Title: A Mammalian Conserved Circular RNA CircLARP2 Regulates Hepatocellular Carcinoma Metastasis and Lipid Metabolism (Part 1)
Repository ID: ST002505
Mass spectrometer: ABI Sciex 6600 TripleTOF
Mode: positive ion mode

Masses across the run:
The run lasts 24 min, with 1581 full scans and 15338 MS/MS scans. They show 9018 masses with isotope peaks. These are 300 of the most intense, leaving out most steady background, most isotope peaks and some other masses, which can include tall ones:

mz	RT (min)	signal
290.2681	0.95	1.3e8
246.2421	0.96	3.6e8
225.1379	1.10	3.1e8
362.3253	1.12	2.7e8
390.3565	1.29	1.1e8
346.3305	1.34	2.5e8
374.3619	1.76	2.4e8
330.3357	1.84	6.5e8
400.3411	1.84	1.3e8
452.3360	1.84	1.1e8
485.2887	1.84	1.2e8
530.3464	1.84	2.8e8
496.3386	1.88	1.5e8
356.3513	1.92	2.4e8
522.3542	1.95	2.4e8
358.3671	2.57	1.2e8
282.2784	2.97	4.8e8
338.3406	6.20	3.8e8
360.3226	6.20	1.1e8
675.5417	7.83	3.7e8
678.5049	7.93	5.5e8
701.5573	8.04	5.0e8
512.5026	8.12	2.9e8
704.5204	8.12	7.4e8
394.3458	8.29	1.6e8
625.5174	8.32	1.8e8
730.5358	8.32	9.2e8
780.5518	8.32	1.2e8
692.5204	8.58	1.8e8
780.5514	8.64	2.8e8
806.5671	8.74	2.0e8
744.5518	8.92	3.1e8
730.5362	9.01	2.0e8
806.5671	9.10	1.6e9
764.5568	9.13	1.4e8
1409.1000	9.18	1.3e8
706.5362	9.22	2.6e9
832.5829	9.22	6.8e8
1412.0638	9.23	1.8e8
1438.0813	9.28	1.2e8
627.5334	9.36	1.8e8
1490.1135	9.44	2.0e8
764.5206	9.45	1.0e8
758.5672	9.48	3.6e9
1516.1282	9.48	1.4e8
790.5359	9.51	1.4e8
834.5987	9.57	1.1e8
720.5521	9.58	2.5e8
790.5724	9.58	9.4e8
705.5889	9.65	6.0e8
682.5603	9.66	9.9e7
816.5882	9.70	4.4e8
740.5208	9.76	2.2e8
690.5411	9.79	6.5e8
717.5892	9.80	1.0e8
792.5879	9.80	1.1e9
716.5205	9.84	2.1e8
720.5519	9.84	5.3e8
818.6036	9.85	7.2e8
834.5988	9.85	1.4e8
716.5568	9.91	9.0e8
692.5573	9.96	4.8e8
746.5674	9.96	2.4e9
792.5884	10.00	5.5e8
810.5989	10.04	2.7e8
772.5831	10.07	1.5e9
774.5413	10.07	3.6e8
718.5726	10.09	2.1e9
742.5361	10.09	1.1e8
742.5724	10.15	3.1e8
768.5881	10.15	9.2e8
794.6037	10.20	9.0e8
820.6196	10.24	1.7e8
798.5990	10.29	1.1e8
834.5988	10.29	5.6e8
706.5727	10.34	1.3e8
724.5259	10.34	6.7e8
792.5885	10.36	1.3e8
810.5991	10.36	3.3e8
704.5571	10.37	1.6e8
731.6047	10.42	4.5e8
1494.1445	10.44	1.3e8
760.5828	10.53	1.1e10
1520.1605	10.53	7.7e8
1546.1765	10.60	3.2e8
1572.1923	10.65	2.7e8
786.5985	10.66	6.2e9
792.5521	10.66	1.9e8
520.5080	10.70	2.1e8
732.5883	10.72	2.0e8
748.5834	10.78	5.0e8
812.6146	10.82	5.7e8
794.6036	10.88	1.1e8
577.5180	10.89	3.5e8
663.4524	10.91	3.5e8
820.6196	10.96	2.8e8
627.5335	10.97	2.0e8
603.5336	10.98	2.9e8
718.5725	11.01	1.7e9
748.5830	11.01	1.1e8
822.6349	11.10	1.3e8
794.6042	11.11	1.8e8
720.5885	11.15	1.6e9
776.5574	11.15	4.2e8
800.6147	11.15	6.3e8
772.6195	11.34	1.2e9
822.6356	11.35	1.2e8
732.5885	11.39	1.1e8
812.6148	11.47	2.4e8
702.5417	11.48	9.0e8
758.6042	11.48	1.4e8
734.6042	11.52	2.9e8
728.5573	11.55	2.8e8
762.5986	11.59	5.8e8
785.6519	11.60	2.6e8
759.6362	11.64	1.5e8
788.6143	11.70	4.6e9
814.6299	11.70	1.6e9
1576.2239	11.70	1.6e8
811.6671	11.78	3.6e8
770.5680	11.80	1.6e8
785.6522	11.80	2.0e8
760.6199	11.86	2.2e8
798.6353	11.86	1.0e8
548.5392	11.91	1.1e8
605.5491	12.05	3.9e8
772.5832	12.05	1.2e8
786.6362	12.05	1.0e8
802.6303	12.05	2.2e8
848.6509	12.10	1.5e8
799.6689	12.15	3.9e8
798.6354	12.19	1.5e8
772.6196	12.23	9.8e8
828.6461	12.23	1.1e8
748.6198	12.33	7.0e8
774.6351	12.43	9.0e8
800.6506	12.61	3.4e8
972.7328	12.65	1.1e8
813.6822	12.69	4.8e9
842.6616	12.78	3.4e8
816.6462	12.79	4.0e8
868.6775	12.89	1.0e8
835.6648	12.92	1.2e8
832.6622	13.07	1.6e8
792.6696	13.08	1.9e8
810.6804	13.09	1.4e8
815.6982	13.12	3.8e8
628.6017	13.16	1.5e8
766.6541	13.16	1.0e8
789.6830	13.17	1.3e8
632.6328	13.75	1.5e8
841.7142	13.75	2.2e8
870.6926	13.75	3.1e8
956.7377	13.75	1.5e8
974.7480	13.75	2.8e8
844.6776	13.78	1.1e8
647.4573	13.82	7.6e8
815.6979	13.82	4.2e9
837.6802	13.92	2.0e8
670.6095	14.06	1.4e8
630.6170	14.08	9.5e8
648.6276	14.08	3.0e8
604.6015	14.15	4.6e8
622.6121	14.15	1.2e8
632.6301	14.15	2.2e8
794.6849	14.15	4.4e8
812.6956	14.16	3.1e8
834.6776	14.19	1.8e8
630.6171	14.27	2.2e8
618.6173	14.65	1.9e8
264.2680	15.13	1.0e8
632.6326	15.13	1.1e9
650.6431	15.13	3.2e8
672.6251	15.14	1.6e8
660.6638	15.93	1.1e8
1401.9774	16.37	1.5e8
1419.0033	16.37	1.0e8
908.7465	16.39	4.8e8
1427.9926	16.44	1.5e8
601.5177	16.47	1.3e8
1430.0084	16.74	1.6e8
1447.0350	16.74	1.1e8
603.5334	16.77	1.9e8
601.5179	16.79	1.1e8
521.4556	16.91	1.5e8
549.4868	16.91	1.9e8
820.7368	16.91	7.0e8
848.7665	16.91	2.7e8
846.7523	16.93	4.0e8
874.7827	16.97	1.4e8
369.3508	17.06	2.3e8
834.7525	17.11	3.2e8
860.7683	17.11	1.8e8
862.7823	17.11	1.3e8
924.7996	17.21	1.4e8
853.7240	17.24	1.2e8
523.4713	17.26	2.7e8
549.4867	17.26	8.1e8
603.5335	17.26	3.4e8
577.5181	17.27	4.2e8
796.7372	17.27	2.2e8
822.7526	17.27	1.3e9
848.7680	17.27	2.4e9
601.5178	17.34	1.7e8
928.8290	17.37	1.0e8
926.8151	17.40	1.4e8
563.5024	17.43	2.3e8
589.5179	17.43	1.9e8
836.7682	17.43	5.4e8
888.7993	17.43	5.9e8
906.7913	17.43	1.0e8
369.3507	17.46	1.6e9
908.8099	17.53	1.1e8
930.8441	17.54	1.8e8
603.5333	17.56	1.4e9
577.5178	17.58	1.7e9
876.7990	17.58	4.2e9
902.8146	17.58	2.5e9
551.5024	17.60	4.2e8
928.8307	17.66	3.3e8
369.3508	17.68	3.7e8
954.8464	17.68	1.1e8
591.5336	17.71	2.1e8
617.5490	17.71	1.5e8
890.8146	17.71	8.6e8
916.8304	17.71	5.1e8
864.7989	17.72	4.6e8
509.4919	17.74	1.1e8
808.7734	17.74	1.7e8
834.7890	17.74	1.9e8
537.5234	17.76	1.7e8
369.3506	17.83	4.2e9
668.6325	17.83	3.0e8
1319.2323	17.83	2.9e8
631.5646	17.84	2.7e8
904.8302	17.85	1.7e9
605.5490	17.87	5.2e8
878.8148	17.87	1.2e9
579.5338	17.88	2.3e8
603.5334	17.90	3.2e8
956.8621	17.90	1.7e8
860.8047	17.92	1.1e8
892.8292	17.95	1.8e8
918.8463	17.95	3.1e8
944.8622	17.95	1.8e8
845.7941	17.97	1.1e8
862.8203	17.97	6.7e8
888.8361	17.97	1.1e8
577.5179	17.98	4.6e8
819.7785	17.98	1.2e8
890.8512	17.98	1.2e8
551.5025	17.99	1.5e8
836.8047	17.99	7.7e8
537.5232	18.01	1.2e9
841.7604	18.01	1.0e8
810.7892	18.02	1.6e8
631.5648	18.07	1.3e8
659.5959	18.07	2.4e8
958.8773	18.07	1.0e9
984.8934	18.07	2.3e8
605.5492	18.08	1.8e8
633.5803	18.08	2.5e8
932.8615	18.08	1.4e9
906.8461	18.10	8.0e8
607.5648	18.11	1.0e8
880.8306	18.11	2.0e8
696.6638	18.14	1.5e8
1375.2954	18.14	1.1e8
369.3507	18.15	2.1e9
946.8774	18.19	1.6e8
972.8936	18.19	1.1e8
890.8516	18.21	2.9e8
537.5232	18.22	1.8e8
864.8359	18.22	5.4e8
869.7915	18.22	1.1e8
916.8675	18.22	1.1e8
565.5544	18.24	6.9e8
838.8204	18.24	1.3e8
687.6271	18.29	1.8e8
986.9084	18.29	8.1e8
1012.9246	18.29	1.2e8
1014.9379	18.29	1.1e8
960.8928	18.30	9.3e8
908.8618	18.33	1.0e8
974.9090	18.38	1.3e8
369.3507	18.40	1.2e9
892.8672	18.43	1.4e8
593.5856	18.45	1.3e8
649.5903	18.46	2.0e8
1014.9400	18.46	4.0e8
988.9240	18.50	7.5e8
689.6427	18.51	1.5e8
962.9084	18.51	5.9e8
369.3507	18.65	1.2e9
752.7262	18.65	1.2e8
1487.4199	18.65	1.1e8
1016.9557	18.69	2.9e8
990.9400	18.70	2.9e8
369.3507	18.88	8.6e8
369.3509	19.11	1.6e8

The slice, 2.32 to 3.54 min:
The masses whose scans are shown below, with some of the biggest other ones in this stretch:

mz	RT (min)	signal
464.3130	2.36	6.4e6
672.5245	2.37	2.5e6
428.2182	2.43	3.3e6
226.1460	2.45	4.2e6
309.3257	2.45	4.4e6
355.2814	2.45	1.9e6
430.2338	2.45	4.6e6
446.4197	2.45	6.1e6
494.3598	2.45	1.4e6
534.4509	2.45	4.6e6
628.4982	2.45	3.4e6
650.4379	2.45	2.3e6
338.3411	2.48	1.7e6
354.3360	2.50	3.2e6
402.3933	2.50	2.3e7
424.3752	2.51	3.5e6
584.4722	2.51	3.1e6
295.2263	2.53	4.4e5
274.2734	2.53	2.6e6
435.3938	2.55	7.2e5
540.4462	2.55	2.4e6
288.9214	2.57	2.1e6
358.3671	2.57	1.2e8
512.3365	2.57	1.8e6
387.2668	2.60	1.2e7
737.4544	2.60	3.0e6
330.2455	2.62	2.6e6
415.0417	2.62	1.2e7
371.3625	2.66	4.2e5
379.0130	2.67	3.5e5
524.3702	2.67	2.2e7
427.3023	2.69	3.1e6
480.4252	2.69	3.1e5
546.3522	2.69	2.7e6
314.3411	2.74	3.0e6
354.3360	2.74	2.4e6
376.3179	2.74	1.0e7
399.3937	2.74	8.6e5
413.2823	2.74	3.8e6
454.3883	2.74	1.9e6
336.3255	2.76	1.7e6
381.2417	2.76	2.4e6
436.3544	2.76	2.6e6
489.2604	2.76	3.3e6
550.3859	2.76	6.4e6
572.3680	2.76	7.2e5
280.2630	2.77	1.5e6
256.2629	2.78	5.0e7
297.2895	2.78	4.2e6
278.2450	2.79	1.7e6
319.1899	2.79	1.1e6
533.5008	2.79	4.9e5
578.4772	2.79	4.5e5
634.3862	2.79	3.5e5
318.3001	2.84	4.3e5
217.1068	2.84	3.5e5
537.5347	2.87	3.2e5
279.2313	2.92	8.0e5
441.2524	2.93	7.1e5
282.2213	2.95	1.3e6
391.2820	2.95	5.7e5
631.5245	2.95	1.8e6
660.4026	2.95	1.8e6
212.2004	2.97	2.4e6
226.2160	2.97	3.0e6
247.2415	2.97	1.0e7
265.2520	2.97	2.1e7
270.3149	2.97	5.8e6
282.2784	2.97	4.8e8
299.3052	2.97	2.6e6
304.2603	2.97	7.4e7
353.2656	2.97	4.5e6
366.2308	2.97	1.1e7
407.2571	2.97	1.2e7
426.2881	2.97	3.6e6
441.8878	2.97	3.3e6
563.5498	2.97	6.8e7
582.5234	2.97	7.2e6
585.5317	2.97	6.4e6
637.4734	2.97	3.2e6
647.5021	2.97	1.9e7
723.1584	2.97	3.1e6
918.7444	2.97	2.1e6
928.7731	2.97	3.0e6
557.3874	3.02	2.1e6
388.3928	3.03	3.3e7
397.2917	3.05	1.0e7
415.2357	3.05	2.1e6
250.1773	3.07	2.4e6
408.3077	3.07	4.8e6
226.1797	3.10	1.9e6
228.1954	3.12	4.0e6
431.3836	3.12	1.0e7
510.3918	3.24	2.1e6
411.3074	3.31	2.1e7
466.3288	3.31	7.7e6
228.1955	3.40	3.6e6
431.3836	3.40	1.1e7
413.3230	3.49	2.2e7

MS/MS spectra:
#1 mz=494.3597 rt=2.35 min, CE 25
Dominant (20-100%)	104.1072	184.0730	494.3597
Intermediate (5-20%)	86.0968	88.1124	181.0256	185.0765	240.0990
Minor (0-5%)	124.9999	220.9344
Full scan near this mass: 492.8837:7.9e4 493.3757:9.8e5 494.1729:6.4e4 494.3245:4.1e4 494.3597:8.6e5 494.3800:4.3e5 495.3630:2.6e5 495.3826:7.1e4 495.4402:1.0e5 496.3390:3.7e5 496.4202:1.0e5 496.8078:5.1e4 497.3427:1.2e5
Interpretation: Likely formula C25H52NO6P ([M+H]+, ion C25H53NO6P+).
Peak formulas, by exact mass:
- 86.0968 = C5H12N+
- 88.1124 = C5H14N+
- 104.1072 = C5H14NO+
- 124.9999 = C2H6O4P+
- 181.0256 = C5H10O5P+
- 184.0730 = C5H15NO4P+
- 240.0990 = C8H19NO5P+
- 494.3597 = C25H53NO6P+ precursor

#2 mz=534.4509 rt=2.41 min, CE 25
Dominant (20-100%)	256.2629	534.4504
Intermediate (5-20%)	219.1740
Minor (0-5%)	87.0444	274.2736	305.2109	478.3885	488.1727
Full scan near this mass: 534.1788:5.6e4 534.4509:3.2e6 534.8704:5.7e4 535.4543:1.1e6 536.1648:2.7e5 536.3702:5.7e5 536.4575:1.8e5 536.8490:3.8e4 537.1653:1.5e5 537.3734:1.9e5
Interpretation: Ion formula probably C33H60NO4+.
Peak formulas, by exact mass:
- 219.1740 = C15H23O+
- 256.2629 = C16H34NO+
- 305.2109 = C19H29O3+
- 534.4504 = C33H60NO4+ precursor

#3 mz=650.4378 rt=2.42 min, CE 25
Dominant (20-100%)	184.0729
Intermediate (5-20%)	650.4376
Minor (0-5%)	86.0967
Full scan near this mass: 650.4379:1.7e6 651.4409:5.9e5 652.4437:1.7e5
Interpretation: Ion formula C33H65NO9P+; adduct and structure open. Class: Glycerophospholipids.
Peak formulas, by exact mass:
- 184.0729 = C5H15NO4P+
- 650.4376 = C33H65NO9P+ precursor

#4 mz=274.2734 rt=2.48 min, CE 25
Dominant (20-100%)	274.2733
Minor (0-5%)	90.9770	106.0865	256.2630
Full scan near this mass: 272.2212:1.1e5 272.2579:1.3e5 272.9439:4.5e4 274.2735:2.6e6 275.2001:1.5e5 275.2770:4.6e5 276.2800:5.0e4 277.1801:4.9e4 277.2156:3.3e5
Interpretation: Ion formula C16H36NO2+; adduct and structure open.
Possible structures (probability):
- Palmitic acid, CCCCCCCCCCCCCCCC(=O)O as [M+NH4]+: 0.15
- Lauryldiethanolamine, CCCCCCCCCCCCN(CCO)CCO as [M+H]+: 0.05
- something else: 0.80
Peak formulas, by exact mass:
- 106.0865 = C4H12NO2+
- 256.2630 = C16H34NO+
- 274.2733 = C16H36NO2+ precursor

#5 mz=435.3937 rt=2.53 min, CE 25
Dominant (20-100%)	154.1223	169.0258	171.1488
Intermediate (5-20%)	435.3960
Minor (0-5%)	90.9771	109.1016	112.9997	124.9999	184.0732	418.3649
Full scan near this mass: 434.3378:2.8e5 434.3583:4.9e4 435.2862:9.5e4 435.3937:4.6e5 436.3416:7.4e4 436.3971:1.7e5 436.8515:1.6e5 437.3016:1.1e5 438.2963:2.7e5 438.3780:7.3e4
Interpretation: Ion formula C27H51N2O2+; adduct and structure open.
Peak formulas, by exact mass:
- 154.1223 = C9H16NO+
- 171.1488 = C9H19N2O+
- 435.3960 = C27H51N2O2+ precursor

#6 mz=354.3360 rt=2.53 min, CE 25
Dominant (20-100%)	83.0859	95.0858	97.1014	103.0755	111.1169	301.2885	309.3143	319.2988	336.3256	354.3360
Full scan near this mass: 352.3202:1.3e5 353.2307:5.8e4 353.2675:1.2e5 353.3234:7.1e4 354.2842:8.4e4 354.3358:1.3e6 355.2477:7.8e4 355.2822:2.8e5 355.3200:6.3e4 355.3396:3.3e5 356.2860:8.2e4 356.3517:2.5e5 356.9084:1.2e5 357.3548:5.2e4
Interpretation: Ion formula C22H44NO2+; adduct and structure open.
Peak formulas, by exact mass:
- 83.0859 = C6H11+
- 95.0858 = C7H11+
- 97.1014 = C7H13+
- 103.0755 = C5H11O2+
- 111.1169 = C8H15+
- 301.2885 = C22H37+
- 319.2988 = C22H39O+
- 336.3256 = C22H42NO+
- 354.3360 = C22H44NO2+ precursor

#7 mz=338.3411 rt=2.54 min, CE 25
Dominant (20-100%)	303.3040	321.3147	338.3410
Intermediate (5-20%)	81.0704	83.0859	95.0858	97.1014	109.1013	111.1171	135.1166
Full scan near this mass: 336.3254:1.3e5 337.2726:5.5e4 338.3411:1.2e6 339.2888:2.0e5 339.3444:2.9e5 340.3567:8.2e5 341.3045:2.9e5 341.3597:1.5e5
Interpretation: Likely formula C22H43NO ([M+H]+, ion C22H44NO+). Class: Fatty Acyls.
Peak formulas, by exact mass:
- 81.0704 = C6H9+
- 83.0859 = C6H11+
- 95.0858 = C7H11+
- 97.1014 = C7H13+
- 109.1013 = C8H13+
- 111.1171 = C8H15+
- 135.1166 = C10H15+
- 303.3040 = C22H39+
- 321.3147 = C22H41O+
- 338.3410 = C22H44NO+ precursor

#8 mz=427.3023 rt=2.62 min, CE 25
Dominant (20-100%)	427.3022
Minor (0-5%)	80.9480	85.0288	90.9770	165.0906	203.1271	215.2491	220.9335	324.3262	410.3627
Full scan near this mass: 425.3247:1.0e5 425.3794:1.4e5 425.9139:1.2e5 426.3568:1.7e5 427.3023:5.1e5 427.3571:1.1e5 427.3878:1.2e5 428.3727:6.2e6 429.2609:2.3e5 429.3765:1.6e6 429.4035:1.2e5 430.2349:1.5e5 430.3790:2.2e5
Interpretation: By mass alone: 85.0288 C4H5O2+. No confident formula. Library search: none.

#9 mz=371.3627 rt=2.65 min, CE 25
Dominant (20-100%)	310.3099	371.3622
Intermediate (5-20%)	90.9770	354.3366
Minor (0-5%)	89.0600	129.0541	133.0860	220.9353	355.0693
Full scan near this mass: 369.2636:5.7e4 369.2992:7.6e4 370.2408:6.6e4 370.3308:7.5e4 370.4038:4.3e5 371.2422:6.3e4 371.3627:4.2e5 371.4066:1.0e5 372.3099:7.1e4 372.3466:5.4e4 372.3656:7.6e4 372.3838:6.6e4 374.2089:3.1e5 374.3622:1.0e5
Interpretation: Likely formula C22H46N2O2 ([M+H]+, ion C22H47N2O2+).
Possible structures for C22H46N2O2 [M+H]+ (probability):
- N-[2-(2-hydroxyethylamino)ethyl]octadecanamide, CCCCCCCCCCCCCCCCCC(=O)NCCNCCO: 0.43
- N-(2-aminoethyl)-N-(2-hydroxyethyl)octadecanamide, CCCCCCCCCCCCCCCCCC(=O)N(CCN)CCO: 0.16
- something else: 0.41
Peak formulas, by exact mass:
- 310.3099 = C20H40NO+
- 354.3366 = C22H44NO2+
- 371.3622 = C22H47N2O2+ precursor

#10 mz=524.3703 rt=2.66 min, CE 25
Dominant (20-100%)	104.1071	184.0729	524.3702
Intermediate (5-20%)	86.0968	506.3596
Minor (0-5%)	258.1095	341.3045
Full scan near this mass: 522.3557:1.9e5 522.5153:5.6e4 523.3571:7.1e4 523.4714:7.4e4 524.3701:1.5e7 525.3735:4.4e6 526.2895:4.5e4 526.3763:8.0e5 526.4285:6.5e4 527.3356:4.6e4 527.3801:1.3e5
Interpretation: LPC 18:0, C26H54NO7P, [M+H]+; lysophosphatidylcholine by its class-specific fragments. The spectrum gives chain length, not branching or attachment site.
Peak formulas, by exact mass:
- 86.0968 = C5H12N+
- 104.1071 = C5H14NO+
- 184.0729 = C5H15NO4P+
- 506.3596 = C26H53NO6P+
- 524.3702 = C26H55NO7P+ precursor

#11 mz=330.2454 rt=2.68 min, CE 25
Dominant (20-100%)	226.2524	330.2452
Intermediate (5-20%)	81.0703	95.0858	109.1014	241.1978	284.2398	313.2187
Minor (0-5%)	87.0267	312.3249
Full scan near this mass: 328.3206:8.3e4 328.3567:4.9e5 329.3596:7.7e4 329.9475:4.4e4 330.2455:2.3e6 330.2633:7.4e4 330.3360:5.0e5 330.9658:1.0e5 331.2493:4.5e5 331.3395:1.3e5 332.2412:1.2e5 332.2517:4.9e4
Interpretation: Likely formula C18H35NO2S ([M+H]+, ion C18H36NO2S+). Class: Carboxylic acids and derivatives.
Possible structures for C18H35NO2S [M+H]+ (probability):
- CCCCCCCCCCCCCCC1NC(C(=O)O)CS1 (in silico): 0.20
- something else: 0.80
Peak formulas, by exact mass:
- 81.0703 = C6H9+
- 87.0267 = C4H7S+
- 95.0858 = C7H11+
- 109.1014 = C8H13+
- 226.2524 = C15H32N+
- 241.1978 = C15H29S+
- 330.2452 = C18H36NO2S+ precursor

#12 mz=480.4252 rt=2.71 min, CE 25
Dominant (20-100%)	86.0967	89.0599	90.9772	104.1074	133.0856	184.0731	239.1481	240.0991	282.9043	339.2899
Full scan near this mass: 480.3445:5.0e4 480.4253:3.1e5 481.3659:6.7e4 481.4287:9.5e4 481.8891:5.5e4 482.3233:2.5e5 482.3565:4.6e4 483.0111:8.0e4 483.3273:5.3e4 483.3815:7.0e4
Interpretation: By mass alone: 133.0856 C6H13O3+, 104.1074 C5H14NO+, 89.0599 C4H9O2+, 86.0967 C5H12N+. No confident formula. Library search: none.

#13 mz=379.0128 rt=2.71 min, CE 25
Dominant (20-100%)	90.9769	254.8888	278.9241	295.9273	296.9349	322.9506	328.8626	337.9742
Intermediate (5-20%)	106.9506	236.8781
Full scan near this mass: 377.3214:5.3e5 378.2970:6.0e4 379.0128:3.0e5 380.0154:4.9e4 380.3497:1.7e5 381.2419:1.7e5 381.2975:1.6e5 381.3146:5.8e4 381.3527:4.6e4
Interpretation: Likely inorganic or metal-containing ion.

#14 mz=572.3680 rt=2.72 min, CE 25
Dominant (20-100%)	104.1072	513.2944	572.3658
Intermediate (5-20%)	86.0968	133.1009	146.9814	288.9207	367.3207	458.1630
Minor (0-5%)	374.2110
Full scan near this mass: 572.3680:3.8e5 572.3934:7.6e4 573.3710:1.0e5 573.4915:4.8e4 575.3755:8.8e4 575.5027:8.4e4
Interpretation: Likely formula C28H56NO7P ([M+Na]+, ion C28H56NNaO7P+). Class: Glycerophospholipids.
Peak formulas, by exact mass:
- 86.0968 = C5H12N+
- 104.1072 = C5H14NO+
- 133.1009 = C10H13+
- 146.9814 = C2H5NaO4P+
- 367.3207 = C23H43O3+
- 513.2944 = C25H47NaO7P+
- 572.3658 = C28H56NNaO7P+ precursor

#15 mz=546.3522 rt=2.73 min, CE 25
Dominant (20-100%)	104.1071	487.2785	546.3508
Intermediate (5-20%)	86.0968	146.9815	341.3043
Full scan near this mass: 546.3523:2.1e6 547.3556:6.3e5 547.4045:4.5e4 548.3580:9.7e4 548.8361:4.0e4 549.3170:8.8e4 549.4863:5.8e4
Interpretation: Appears at about the same time as scan 10, and the two masses fit one molecule, C26H54NO7P, as [M+H]+ there and [M+Na]+ here. [M+Na]+ of LPC 18:0, C26H54NO7P; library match, given at the level the spectrum supports. Branching and the place of the chain on the backbone are not determined. Class: lysophosphatidylcholine.
Peak formulas, by exact mass:
- 86.0968 = C5H12N+
- 104.1071 = C5H14NO+
- 146.9815 = C2H5NaO4P+
- 341.3043 = C21H41O3+
- 487.2785 = C23H45NaO7P+
- 546.3508 = C26H54NNaO7P+ precursor

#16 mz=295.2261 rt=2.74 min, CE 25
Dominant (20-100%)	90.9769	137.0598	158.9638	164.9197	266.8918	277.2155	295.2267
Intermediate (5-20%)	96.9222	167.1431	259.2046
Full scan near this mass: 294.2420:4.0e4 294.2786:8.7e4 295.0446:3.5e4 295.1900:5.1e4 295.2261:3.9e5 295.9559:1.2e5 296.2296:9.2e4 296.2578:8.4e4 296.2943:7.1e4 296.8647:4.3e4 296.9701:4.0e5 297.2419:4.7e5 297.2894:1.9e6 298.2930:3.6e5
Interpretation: Likely formula C18H30O3 ([M+H]+, ion C18H31O3+).

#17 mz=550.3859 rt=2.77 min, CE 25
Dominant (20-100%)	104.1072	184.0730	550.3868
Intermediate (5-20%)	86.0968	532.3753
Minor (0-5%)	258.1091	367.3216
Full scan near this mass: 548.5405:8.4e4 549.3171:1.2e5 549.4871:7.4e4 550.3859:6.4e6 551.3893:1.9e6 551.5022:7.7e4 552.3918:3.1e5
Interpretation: Appears at about the same time as scan 14, and the two masses fit one molecule, C28H56NO7P, as [M+Na]+ there and [M+H]+ here. Fragments are those of a lysophosphatidylcholine. Mass fits LPC 20:1, C28H56NO7P, as [M+H]+. The chain is known only by its carbons and double bonds.
Peak formulas, by exact mass:
- 86.0968 = C5H12N+
- 104.1072 = C5H14NO+
- 184.0730 = C5H15NO4P+
- 532.3753 = C28H55NO6P+
- 550.3868 = C28H57NO7P+ precursor

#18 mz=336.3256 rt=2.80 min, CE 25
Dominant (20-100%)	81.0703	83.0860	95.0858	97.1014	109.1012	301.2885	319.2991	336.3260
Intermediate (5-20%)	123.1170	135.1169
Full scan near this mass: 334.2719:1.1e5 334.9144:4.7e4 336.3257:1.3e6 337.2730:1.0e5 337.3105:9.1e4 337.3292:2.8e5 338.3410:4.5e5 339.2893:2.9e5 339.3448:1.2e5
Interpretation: Tentatively the lipid FA 22:2 amide (C22H41NO, [M+H]+).
Peak formulas, by exact mass:
- 81.0703 = C6H9+
- 83.0860 = C6H11+
- 95.0858 = C7H11+
- 97.1014 = C7H13+
- 109.1012 = C8H13+
- 123.1170 = C9H15+
- 135.1169 = C10H15+
- 301.2885 = C22H37+
- 319.2991 = C22H39O+
- 336.3260 = C22H42NO+ precursor

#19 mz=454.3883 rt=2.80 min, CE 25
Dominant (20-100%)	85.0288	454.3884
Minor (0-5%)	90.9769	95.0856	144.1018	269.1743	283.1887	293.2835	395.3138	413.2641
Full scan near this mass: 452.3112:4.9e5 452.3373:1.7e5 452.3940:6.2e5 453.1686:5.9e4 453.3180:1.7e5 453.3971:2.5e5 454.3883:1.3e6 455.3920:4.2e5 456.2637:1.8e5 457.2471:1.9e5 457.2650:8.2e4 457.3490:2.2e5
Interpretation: CAR 20:1, C27H51NO4, [M+H]+; acylcarnitine by its class-specific fragments. The chain is known only by its carbons and double bonds.
Peak formulas, by exact mass:
- 85.0288 = C4H5O2+
- 144.1018 = C7H14NO2+
- 454.3884 = C27H52NO4+ precursor

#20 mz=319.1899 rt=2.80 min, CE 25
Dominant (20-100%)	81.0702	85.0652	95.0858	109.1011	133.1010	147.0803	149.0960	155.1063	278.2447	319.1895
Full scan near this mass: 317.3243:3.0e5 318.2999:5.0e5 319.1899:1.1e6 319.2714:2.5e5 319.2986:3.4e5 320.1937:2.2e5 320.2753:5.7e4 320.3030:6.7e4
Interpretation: Ion formula C19H27O4+; adduct and structure open.
Peak formulas, by exact mass:
- 81.0702 = C6H9+
- 85.0652 = C5H9O+
- 95.0858 = C7H11+
- 109.1011 = C8H13+
- 133.1010 = C10H13+
- 147.0803 = C10H11O+
- 149.0960 = C10H13O+
- 155.1063 = C9H15O2+
- 319.1895 = C19H27O4+ precursor

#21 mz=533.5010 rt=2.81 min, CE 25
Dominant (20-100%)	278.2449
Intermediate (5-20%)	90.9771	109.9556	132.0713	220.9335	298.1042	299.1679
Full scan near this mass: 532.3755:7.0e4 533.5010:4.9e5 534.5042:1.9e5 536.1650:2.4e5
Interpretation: Ion formula probably C32H66N2NaO2+. Another ion of the same compound would help confirm this.
Peak formulas, by exact mass:
- 278.2449 = C16H33NNaO+

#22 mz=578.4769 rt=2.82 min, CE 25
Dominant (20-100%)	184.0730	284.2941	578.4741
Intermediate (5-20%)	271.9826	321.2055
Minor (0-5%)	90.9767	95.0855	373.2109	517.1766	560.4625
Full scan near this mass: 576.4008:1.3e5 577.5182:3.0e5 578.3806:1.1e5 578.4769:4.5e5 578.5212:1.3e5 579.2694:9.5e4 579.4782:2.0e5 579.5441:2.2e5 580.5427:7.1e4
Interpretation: By mass alone: 95.0855 C7H11+. No confident formula. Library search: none.

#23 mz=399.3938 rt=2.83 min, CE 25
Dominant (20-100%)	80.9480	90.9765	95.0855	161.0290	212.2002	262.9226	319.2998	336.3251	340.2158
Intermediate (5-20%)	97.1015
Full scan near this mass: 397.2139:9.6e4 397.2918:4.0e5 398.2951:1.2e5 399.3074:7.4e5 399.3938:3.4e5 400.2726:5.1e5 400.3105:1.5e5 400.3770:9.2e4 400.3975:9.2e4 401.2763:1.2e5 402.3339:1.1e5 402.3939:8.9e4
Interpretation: By mass alone: 97.1015 C7H13+, 95.0855 C7H11+. No confident formula. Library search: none. The spectrum may be mixed.

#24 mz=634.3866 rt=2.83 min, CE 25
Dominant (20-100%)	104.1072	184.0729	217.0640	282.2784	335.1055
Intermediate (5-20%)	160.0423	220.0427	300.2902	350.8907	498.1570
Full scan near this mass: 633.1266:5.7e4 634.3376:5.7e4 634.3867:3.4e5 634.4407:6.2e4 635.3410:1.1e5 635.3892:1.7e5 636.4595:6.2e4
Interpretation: By mass alone: 104.1072 C5H14NO+. No confident formula. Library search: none.

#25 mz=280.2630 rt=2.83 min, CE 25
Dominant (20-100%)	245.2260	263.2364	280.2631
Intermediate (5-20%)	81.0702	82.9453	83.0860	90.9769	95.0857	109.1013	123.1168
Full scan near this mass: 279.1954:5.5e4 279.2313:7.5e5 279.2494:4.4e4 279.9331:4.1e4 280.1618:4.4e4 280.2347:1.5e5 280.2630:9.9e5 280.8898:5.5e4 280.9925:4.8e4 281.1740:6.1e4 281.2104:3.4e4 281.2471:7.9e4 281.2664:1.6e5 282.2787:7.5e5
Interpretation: Probably FA 18:2 amide, C18H33NO, as [M+H]+.
Peak formulas, by exact mass:
- 81.0702 = C6H9+
- 83.0860 = C6H11+
- 95.0857 = C7H11+
- 109.1013 = C8H13+
- 123.1168 = C9H15+
- 245.2260 = C18H29+
- 263.2364 = C18H31O+
- 280.2631 = C18H34NO+ precursor

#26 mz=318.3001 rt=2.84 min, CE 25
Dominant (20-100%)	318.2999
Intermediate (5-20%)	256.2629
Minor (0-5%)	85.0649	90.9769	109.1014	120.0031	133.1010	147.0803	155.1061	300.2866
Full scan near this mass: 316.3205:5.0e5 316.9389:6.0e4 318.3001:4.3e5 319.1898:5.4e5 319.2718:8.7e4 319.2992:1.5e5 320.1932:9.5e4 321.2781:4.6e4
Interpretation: Likely formula C18H39NO3 ([M+H]+, ion C18H40NO3+).
Peak formulas, by exact mass:
- 85.0649 = C5H9O+
- 109.1014 = C8H13+
- 133.1010 = C10H13+
- 155.1061 = C9H15O2+
- 256.2629 = C16H34NO+
- 318.2999 = C18H40NO3+ precursor

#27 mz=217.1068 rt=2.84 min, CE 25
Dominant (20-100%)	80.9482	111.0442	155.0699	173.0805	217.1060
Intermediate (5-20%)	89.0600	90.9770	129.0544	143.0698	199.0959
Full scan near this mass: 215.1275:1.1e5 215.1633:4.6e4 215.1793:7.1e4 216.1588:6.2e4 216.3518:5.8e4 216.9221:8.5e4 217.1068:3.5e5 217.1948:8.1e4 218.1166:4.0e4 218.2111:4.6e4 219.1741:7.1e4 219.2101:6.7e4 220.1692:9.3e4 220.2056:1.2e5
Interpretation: Likely formula C10H16O5 ([M+H]+, ion C10H17O5+).
Possible structures (probability):
- Lactone G (AA-DEG), O=C1CCCCC(=O)OCCOCCO1 as [M+H]+: 0.29
- bis(2-hydroxyethyl) hexanedioate, O=C(CCCCC(=O)OCCO)OCCO as [M+H-H2O]+: 0.05
- something else: 0.66
Peak formulas, by exact mass:
- 89.0600 = C4H9O2+
- 111.0442 = C6H7O2+
- 129.0544 = C6H9O3+
- 143.0698 = C7H11O3+
- 155.0699 = C8H11O3+
- 173.0805 = C8H13O4+
- 199.0959 = C10H15O4+
- 217.1060 = C10H17O5+ precursor

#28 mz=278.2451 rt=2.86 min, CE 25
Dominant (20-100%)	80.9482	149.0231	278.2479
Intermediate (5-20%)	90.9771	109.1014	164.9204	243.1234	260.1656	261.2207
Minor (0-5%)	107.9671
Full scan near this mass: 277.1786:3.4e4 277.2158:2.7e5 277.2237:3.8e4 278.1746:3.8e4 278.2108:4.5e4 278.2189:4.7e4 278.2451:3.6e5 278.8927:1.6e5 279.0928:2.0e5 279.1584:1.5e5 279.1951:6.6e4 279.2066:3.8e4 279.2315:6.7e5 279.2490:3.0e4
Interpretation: No confident formula. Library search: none.

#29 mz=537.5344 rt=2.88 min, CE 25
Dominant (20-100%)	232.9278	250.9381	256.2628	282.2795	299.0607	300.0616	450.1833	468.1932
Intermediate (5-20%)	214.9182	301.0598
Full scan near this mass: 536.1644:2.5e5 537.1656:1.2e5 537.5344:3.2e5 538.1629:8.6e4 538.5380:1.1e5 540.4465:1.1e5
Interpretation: Ion formula probably C34H69N2O2+. Another ion of the same compound would help confirm this. Much of the strong signal is not assigned to this ion.

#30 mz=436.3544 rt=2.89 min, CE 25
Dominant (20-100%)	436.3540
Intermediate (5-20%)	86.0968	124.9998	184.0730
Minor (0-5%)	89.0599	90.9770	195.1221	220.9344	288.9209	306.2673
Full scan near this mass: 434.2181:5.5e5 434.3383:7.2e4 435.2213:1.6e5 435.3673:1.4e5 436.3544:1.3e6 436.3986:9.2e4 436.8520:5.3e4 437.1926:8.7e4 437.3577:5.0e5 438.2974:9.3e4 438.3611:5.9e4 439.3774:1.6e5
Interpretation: Likely 2-[hydroxy(octadecoxy)phosphoryl]oxyethyl-trimethylazanium, CCCCCCCCCCCCCCCCCCOP(=O)([O-])OCC[N+](C)(C)C or a close isomer (C23H50NO4P, [M+H]+).
Peak formulas, by exact mass:
- 86.0968 = C5H12N+
- 124.9998 = C2H6O4P+
- 184.0730 = C5H15NO4P+
- 436.3540 = C23H51NO4P+ precursor

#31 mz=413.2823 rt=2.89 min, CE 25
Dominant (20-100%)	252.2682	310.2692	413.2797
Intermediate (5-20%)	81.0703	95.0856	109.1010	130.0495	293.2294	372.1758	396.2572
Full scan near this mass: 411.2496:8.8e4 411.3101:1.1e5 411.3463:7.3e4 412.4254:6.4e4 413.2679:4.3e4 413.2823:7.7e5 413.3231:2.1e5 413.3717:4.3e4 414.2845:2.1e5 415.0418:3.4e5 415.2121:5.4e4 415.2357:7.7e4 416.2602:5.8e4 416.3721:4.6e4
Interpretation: Mass differences fit NH3 to 396.2572. By mass alone: 130.0495 C5H8NO3+, 109.1010 C8H13+, 95.0856 C7H11+, 81.0703 C6H9+. No confident formula. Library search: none.

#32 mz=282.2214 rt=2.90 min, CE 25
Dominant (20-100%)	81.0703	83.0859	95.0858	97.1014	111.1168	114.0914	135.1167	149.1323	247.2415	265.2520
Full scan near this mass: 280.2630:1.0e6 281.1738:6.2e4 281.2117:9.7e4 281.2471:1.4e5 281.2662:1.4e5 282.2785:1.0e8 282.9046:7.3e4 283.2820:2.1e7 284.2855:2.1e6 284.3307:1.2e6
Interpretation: By mass alone: 149.1323 C11H17+, 135.1167 C10H15+, 111.1168 C8H15+, 97.1014 C7H13+, 95.0858 C7H11+, 83.0859 C6H11+, 81.0703 C6H9+. No confident formula. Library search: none. The spectrum may be mixed.

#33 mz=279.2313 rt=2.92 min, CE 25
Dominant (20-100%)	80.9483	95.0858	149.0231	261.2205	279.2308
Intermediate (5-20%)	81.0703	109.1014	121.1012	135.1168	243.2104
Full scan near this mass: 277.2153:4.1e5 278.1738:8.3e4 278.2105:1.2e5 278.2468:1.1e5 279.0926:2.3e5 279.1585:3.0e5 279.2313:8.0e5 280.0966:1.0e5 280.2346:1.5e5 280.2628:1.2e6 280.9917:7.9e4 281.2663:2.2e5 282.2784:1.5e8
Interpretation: Ion formula C18H31O2+; adduct and structure open.

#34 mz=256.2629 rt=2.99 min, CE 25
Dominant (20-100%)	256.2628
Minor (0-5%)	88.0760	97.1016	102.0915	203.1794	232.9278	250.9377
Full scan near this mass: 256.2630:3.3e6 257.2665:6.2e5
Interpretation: [M+H]+ of C16H33NO; a weak lead is Palmitamide, CCCCCCCCCCCCCCCC(N)=O or something close to it. A better scan would help confirm this.
Possible structures for C16H33NO [M+H]+ (probability):
- Palmitamide, CCCCCCCCCCCCCCCC(N)=O: 0.37
- something else: 0.63
Peak formulas, by exact mass:
- 88.0760 = C4H10NO+
- 97.1016 = C7H13+
- 102.0915 = C5H12NO+
- 256.2628 = C16H34NO+ precursor

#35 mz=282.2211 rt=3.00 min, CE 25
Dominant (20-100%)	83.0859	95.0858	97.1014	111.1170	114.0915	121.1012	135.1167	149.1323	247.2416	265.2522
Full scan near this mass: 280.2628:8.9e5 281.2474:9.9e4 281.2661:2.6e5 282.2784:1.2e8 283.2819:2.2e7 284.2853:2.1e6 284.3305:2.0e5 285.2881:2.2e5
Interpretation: Ion formula probably C20H28N+. This spectrum alone may not be enough to confirm it. The spectrum may be mixed.
Peak formulas, by exact mass:
- 83.0859 = C6H11+
- 95.0858 = C7H11+
- 97.1014 = C7H13+
- 111.1170 = C8H15+
- 121.1012 = C9H13+
- 135.1167 = C10H15+
- 149.1323 = C11H17+

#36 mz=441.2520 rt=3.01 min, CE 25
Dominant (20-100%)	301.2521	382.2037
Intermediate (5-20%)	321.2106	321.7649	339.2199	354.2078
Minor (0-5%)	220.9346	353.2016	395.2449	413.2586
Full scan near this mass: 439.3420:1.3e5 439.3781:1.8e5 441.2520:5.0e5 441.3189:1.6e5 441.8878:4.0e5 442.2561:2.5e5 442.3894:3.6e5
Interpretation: Formula candidates: C21H37N4O4S+ 0.36. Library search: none.

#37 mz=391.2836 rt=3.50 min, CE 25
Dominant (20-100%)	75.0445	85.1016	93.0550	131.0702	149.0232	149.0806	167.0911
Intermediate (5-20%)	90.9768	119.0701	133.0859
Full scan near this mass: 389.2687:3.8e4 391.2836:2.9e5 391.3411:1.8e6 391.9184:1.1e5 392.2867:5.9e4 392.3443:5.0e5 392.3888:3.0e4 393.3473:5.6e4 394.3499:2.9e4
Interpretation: Ion formula probably C24H39O4+. Class: Benzene and substituted derivatives. The spectrum may be mixed.
Peak formulas, by exact mass:
- 75.0445 = C3H7O2+
- 85.1016 = C6H13+
- 93.0550 = C3H9O3+
- 119.0701 = C5H11O3+
- 131.0702 = C6H11O3+
- 149.0232 = C8H5O3+
- 149.0806 = C6H13O4+

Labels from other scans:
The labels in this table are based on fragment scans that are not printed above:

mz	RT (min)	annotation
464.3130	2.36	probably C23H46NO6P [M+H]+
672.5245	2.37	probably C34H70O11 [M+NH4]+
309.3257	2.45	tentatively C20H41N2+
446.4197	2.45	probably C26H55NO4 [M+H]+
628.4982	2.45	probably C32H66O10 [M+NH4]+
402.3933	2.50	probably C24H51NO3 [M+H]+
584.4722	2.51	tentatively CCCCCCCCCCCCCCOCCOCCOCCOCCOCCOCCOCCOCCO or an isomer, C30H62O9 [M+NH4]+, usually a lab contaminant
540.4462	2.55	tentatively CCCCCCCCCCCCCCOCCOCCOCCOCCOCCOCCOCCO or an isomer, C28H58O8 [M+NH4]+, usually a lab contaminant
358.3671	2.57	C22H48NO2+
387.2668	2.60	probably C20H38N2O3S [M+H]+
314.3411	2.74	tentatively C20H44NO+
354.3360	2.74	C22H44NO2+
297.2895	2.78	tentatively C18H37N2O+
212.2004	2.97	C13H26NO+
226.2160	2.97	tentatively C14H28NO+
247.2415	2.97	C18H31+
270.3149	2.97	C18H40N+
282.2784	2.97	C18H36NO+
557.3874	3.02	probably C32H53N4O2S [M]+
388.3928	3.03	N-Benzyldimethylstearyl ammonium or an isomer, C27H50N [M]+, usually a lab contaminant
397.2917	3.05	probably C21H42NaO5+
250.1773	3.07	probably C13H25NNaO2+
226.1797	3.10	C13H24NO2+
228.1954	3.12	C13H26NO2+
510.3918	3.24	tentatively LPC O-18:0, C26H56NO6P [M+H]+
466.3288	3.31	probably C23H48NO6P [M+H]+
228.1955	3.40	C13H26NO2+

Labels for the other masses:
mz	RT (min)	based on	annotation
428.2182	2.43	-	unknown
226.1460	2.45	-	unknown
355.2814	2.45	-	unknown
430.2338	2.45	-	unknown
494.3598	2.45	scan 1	probably C25H52NO6P [M+H]+
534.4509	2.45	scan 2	tentatively C33H60NO4+
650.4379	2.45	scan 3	C33H65NO9P+
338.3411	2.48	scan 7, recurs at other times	probably C22H43NO [M+H]+ (perhaps background, or a peak's tail)
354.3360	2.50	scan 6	C22H44NO2+
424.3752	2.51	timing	probably [M+Na]+ of the molecule that gives 402.3933 (C24H51NO3)
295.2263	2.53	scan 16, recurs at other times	probably C18H30O3 [M+H]+ (perhaps background, or a peak's tail)
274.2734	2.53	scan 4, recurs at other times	C16H36NO2+ (perhaps background, or a peak's tail)
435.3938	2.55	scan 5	C27H51N2O2+
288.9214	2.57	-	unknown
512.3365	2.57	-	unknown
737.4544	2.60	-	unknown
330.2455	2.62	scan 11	probably C18H35NO2S [M+H]+
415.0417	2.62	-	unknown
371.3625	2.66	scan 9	probably C22H46N2O2 [M+H]+
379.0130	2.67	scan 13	probably an inorganic or metal-containing ion
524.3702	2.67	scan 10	LPC 18:0, C26H54NO7P [M+H]+
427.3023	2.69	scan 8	unknown
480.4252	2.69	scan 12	unknown
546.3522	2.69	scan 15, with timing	probably [M+Na]+ of the molecule that gives 524.3702 (LPC 18:0)
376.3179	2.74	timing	probably [M+Na]+ of the molecule that gives 354.3360 (C22H43NO2)
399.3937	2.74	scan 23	unknown
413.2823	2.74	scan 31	unknown
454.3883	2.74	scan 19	CAR 20:1, C27H51NO4 [M+H]+
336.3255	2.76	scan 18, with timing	tentatively FA 22:2 amide, C22H41NO [M+H]+, usually a lab contaminant, though it may just be [M+H-H2O]+ of the molecule that gives 354.3360 (C22H43NO2)
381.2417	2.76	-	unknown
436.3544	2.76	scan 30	likely 2-[hydroxy(octadecoxy)phosphoryl]oxyethyl-trimethylazanium or an isomer, C23H50NO4P [M+H]+, usually a lab contaminant
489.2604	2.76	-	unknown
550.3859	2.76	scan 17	LPC 20:1, C28H56NO7P [M+H]+
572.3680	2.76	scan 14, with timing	probably [M+Na]+ of the molecule that gives 550.3859 (LPC 20:1)
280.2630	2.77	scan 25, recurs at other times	likely FA 18:2 amide, C18H33NO [M+H]+ (perhaps background, or a peak's tail)
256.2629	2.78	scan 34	tentatively Palmitamide or an isomer, C16H33NO [M+H]+, usually a lab contaminant
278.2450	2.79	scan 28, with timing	probably [M+Na]+ of the molecule that gives 256.2629 (tentatively Palmitamide or an isomer), usually a lab contaminant
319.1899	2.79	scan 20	C19H27O4+
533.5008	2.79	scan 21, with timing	probably [2M+Na]+ of the molecule that gives 256.2629 (tentatively Palmitamide or an isomer), usually a lab contaminant
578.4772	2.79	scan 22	unknown
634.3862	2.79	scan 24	unknown
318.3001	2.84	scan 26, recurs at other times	probably C18H39NO3 [M+H]+ (perhaps background, or a peak's tail)
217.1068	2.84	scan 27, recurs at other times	probably C10H16O5 [M+H]+ (perhaps background, or a peak's tail)
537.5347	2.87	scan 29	tentatively C34H69N2O2+ (the spectrum may be mixed)
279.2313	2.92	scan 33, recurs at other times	probably C18H31O2+ (perhaps background, or a peak's tail)
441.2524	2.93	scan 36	unknown
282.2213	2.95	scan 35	tentatively C20H28N+ (the spectrum may be mixed)
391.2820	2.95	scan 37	tentatively C24H39O4+ (the spectrum may be mixed)
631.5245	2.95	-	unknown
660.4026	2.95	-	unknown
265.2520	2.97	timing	probably [M+H-NH3]+ of the molecule that gives 282.2784 (C18H35NO)
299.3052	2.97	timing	probably [M+NH4]+ of the molecule that gives 282.2784 (C18H35NO)
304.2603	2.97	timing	probably [M+Na]+ of the molecule that gives 282.2784 (C18H35NO)
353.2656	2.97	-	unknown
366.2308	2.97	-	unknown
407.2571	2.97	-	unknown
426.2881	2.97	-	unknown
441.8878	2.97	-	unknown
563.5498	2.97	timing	probably [2M+H]+ of the molecule that gives 282.2784 (C18H35NO)
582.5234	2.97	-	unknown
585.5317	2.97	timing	probably [2M+Na]+ of the molecule that gives 282.2784 (C18H35NO)
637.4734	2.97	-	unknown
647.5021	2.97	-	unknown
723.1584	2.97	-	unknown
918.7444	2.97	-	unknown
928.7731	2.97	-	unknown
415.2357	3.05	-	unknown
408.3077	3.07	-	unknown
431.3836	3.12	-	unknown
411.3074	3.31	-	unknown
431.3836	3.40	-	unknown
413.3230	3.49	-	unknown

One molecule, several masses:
- At 2.50 min, 2 masses probably come from one molecule, C24H51NO3: 402.3933 [M+H]+ and 424.3752 [M+Na]+.
- At 2.67 min, 2 masses probably come from one molecule, LPC 18:0 (C26H54NO7P): 524.3702 [M+H]+ and 546.3522 [M+Na]+.
- At 2.74 min, 2 masses probably come from one molecule, C22H43NO2: 354.3360 [M+H]+ and 376.3179 [M+Na]+.
- At 2.76 min, 2 masses probably come from one molecule, LPC 20:1 (C28H56NO7P): 550.3859 [M+H]+ and 572.3680 [M+Na]+.
- At 2.78 min, 3 masses probably come from one molecule, tentatively Palmitamide or an isomer (C16H33NO), usually a lab contaminant: 256.2629 [M+H]+, 278.2450 [M+Na]+ and 533.5008 [2M+Na]+.
- At 2.97 min, 6 masses probably come from one molecule, C18H35NO: 282.2784 [M+H]+, 304.2603 [M+Na]+, 299.3052 [M+NH4]+, 563.5498 [2M+H]+, 585.5317 [2M+Na]+ and 265.2520 [M+H-NH3]+.